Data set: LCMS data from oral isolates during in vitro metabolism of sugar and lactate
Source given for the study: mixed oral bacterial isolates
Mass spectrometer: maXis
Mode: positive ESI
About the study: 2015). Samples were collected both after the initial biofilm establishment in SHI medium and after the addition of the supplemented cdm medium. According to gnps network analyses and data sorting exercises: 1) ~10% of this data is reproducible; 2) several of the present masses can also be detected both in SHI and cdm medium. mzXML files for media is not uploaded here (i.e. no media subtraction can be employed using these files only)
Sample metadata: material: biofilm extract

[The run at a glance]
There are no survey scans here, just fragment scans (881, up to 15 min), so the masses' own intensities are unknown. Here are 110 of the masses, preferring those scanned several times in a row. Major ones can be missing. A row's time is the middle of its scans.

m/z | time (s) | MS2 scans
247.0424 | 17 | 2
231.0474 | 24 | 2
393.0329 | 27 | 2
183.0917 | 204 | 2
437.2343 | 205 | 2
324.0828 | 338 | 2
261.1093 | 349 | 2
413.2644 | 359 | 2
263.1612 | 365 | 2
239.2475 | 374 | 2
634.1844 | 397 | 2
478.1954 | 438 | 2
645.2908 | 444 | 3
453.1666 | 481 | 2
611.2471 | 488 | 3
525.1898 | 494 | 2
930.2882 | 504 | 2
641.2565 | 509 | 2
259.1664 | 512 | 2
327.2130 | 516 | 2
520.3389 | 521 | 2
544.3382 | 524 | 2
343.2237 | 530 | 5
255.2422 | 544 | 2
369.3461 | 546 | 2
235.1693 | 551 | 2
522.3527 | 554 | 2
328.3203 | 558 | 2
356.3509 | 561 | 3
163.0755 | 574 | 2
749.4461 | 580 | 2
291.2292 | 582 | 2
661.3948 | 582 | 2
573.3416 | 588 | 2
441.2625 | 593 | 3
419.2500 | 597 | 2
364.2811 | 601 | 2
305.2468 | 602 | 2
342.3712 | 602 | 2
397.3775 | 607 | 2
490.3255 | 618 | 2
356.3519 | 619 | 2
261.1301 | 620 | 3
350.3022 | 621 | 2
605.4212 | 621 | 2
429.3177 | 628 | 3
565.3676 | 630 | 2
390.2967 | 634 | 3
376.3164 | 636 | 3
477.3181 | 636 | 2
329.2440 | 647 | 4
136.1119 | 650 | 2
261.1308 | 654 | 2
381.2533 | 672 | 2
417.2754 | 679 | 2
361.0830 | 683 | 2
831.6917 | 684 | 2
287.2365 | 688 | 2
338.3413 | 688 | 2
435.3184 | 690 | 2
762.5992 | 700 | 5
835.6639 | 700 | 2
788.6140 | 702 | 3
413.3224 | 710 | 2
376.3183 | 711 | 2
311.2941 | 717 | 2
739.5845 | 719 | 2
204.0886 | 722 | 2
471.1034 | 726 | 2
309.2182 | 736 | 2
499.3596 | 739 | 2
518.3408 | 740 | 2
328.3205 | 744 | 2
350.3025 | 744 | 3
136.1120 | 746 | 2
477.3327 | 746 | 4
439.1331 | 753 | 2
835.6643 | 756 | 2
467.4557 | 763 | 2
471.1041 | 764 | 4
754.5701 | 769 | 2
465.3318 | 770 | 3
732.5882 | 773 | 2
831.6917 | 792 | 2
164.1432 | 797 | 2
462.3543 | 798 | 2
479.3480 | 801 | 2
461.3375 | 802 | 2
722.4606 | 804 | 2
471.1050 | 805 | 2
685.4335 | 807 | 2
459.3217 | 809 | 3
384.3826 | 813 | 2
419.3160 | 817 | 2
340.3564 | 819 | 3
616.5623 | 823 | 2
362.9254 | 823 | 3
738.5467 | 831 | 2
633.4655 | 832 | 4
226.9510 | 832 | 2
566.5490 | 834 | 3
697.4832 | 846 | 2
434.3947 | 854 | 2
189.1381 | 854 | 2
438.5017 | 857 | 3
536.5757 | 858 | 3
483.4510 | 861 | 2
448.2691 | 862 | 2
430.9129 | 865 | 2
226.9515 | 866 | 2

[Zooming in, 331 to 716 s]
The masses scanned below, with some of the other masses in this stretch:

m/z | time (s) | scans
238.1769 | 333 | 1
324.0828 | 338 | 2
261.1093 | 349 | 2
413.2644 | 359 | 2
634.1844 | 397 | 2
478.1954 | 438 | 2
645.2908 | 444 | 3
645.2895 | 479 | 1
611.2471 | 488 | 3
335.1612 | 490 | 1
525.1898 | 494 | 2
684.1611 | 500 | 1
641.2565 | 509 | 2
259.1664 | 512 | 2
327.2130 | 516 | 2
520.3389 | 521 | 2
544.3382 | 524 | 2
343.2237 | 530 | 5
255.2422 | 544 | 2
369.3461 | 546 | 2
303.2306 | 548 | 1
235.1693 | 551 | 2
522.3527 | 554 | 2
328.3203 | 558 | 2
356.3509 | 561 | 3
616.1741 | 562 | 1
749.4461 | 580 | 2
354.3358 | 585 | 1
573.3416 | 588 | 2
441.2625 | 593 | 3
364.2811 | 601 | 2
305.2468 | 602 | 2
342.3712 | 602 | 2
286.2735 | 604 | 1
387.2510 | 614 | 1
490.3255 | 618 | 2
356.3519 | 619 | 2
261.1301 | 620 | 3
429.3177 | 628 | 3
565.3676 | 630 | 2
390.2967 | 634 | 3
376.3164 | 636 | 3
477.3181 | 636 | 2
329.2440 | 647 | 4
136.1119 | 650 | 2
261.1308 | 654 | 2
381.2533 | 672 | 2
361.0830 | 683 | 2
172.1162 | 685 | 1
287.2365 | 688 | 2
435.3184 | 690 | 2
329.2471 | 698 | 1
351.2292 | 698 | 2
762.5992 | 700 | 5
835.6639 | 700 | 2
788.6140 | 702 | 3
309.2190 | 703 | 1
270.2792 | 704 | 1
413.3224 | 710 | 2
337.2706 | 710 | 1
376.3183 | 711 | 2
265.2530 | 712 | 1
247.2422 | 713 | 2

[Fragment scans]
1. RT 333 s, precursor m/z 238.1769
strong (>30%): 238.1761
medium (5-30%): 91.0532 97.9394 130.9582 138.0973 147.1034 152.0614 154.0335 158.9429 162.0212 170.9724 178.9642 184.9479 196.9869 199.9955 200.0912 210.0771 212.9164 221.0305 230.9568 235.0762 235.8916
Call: Best ion formula, uncertain: C12H25NNaO2+. Another ion of the same compound would help confirm this. Some main peaks are unassigned, so the spectrum may be mixed.

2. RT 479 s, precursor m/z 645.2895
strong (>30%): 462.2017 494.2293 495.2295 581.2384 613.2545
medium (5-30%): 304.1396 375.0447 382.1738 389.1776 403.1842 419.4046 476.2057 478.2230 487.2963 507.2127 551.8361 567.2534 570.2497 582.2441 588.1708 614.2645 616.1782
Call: Mass differences fit CH4O to 613.2545, C2H5NO2 to 570.2497.

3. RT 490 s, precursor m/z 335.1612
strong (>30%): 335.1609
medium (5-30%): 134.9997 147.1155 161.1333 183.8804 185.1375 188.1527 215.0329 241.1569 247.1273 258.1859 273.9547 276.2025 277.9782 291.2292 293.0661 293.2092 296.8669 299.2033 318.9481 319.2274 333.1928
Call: Best ion formula, uncertain: C17H23N2O5+. This spectrum alone may not be enough to confirm it.

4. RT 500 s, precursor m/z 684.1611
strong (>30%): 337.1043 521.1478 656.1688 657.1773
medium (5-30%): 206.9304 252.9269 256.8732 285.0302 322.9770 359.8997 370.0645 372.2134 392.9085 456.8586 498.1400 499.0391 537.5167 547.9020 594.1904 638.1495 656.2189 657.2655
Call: Mass differences fit CH2O2 to 638.1495.

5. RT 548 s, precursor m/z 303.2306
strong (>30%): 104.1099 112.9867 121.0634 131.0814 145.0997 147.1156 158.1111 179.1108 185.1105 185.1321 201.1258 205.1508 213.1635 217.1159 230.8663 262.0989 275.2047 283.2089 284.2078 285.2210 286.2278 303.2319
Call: Best ion formula, uncertain: C20H31O2+. A better scan would help confirm this. Some main peaks are unassigned, so the spectrum may be mixed.

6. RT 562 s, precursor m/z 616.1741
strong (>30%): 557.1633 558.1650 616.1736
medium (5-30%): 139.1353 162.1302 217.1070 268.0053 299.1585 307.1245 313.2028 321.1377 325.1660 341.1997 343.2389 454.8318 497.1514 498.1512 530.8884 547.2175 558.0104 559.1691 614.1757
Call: Unassigned.

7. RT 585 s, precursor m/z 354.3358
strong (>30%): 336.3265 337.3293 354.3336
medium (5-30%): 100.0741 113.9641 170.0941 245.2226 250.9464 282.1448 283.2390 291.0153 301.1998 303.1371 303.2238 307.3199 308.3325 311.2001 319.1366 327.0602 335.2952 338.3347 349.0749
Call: Best ion formula, uncertain: C22H44NO2+. Estimated probability 0.57.
Peaks:
- 100.0741 = C5H10NO+
- 308.3325 = C21H42N+ (loss of CH2O2)
- 336.3265 = C22H42NO+ (loss of H2O)
- 354.3336 = precursor

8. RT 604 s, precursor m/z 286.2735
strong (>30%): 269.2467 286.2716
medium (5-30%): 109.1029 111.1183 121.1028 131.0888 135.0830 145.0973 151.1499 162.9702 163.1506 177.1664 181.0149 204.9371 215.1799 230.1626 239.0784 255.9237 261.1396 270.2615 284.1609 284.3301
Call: Best ion formula, uncertain: C17H36NO2+. Some main peaks are unassigned, so the spectrum may be mixed.

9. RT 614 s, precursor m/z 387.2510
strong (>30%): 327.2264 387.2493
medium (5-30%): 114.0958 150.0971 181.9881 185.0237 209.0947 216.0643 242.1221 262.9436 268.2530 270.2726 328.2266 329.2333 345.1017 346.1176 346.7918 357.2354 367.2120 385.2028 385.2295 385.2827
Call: Mass differences fit CH2O to 357.2354, C2H4O2 to 327.2264.

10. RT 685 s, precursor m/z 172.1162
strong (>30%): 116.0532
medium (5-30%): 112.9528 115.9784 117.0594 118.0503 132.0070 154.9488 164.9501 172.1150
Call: Ion formula C9H18NS+; adduct and structure open. A better scan would help confirm this. Estimated probability 0.97.
Peaks:
- 116.0532 = C5H10NS+ (loss of C4H8)
- 172.1150 = precursor
Possible structures for C9H17NS [M+H]+ (probability):
- CC1=NC(CC(C)C)SC1C 0.12
- none of these 0.88

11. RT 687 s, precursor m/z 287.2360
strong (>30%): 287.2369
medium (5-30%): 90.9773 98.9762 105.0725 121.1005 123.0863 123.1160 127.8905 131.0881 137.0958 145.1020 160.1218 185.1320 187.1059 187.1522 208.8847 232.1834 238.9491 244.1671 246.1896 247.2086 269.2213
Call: Best ion formula, uncertain: C20H31O+. A better scan would help confirm this.

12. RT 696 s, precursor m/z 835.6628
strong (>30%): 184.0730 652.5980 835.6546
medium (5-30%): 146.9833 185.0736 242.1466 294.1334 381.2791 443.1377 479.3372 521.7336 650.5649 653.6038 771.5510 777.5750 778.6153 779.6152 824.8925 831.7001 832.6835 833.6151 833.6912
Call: Best ion formula, uncertain: C47H93N2NaO6P+. Another ion of the same compound would help confirm this.

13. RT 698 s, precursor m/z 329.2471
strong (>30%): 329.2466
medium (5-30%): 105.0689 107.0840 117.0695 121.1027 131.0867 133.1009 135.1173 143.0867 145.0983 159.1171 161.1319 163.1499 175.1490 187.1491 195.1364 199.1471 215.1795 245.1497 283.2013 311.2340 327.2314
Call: Best ion formula, uncertain: C22H33O2+. Estimated probability 0.85.
Peaks:
- 105.0689 = C8H9+
- 107.0840 = C8H11+
- 117.0695 = C9H9+
- 121.1027 = C9H13+
- 131.0867 = C10H11+
- 133.1009 = C10H13+
- 135.1173 = C10H15+
- 143.0867 = C11H11+
- 159.1171 = C12H15+
- 161.1319 = C12H17+
- 175.1490 = C13H19+
- 187.1491 = C14H19+
- 195.1364 = C12H19O2+
- 199.1471 = C15H19+
- 215.1795 = C16H23+
- 311.2340 = C22H31O+ (loss of H2O)
- 329.2466 = precursor
Possible structures for C22H32O2 [M+H]+ (probability):
- CC(=O)OCC=C(C)C=CC=C(C)C=CC1=C(C)C(C)(C)CCC1 0.11
- CC(=O)OCC(C)=CC=CC=C(C)C=CC1=C(C)CCCC1(C)C 0.06
- none of these 0.83

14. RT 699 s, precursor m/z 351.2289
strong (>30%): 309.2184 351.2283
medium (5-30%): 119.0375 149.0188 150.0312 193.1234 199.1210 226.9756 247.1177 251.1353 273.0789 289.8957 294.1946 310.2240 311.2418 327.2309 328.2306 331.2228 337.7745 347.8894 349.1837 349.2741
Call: Ion formula C22H32NaO2+; adduct and structure open. Another ion of the same compound would help confirm this.

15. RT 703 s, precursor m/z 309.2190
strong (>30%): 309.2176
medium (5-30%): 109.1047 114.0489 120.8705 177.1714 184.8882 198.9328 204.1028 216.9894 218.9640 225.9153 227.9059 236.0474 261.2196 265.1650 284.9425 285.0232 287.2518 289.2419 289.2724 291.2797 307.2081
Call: Best ion formula, uncertain: C20H30NaO+. Another ion of the same compound would help confirm this.

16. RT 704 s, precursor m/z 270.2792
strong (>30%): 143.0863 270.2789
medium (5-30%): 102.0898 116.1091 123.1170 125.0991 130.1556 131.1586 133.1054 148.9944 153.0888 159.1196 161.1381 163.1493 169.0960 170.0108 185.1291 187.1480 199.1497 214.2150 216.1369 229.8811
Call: Mass differences fit C4H8 to 214.2150.

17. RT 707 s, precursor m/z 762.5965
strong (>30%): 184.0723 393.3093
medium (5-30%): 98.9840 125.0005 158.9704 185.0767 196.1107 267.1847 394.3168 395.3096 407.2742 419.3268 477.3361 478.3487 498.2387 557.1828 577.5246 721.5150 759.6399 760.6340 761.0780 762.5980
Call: A weak lead: PC 34:0, C42H84NO8P, [M+H]+. A better scan would help confirm this. Estimated probability 0.55.
Peaks:
- 98.9840 = H4O4P+
- 125.0005 = C2H6O4P+
- 158.9704 = CH4O7P+
- 184.0723 = C5H15NO4P+
- 393.3093 = C21H46O4P+
- 762.5980 = precursor

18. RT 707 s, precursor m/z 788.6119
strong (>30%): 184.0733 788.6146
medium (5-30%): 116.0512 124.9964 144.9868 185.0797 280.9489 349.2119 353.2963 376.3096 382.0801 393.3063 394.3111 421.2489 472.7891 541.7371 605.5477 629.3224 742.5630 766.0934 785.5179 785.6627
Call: A weak lead: PC 36:1, C44H86NO8P, [M+H]+. Estimated probability 0.57.
Peaks:
- 185.0797 = C9H13O4+
- 788.6146 = precursor

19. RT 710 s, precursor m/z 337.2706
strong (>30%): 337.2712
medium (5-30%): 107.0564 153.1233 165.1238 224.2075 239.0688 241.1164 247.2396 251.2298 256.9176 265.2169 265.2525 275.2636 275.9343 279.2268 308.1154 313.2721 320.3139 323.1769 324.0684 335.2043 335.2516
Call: Best ion formula, uncertain: C19H38NaO3+. Another ion of the same compound would help confirm this.

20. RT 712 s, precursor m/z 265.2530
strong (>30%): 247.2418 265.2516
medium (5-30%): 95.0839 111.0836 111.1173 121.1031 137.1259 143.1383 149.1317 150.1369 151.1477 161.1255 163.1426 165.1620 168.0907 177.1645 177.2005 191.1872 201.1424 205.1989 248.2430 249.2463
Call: Ion formula C18H33O+; adduct and structure open.

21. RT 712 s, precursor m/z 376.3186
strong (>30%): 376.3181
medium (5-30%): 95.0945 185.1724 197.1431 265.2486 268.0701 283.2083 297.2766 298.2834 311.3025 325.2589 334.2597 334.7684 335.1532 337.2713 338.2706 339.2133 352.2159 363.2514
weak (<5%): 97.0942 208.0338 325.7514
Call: Best ion formula, uncertain: C24H42NO2+. A better scan would help confirm this.

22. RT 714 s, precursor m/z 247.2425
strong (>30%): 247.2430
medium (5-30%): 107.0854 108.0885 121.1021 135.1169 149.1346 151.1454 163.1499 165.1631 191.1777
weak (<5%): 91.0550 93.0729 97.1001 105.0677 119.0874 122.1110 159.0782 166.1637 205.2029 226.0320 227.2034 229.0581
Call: Best ion formula, uncertain: C18H31+.

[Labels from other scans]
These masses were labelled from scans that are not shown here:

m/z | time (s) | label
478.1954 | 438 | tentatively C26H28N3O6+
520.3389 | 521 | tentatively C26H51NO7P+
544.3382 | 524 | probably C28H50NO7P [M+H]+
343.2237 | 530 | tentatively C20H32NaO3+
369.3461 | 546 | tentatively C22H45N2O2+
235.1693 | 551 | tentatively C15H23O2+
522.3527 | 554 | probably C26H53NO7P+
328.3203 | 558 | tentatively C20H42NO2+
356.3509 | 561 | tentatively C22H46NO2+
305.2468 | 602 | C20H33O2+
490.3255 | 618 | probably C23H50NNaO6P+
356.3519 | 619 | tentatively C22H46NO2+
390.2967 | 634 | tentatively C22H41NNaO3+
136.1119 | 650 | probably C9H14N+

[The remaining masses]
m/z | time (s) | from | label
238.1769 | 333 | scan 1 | tentatively C12H25NNaO2+ (the spectrum may be mixed)
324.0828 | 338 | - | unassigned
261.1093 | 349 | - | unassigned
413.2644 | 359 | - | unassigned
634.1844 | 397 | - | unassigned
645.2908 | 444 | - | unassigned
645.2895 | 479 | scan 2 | unassigned
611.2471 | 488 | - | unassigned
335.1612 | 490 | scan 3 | tentatively C17H23N2O5+
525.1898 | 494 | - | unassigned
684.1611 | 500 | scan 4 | unassigned
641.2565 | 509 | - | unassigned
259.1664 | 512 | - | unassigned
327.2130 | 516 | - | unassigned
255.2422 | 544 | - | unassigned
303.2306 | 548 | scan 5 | tentatively C20H31O2+ (the spectrum may be mixed)
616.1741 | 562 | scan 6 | unassigned
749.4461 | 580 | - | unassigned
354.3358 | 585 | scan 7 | tentatively C22H44NO2+
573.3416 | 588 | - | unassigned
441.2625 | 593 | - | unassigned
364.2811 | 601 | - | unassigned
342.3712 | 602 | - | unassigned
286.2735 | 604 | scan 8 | tentatively C17H36NO2+ (the spectrum may be mixed)
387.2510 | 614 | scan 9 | unassigned
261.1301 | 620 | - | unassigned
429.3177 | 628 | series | likely an ethoxylated polymer, in a series with steps of C2H4O
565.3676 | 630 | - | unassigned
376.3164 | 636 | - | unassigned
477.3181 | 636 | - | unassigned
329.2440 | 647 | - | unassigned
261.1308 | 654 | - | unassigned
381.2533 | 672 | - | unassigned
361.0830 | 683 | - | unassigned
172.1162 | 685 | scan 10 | probably C9H18NS+
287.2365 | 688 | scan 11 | tentatively C20H31O+
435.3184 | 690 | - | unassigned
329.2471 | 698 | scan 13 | tentatively C22H33O2+
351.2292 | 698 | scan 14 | probably C22H32NaO2+
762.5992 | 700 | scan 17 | tentatively PC 34:0, C42H84NO8P [M+H]+
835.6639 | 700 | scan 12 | tentatively C47H93N2NaO6P+
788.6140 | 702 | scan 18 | tentatively PC 36:1, C44H86NO8P [M+H]+
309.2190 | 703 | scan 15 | tentatively C20H30NaO+
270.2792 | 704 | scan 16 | unassigned
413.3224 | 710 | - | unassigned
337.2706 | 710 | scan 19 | tentatively C19H38NaO3+
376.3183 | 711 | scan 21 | tentatively C24H42NO2+
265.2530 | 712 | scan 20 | probably C18H33O+
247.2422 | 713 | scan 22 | tentatively C18H31+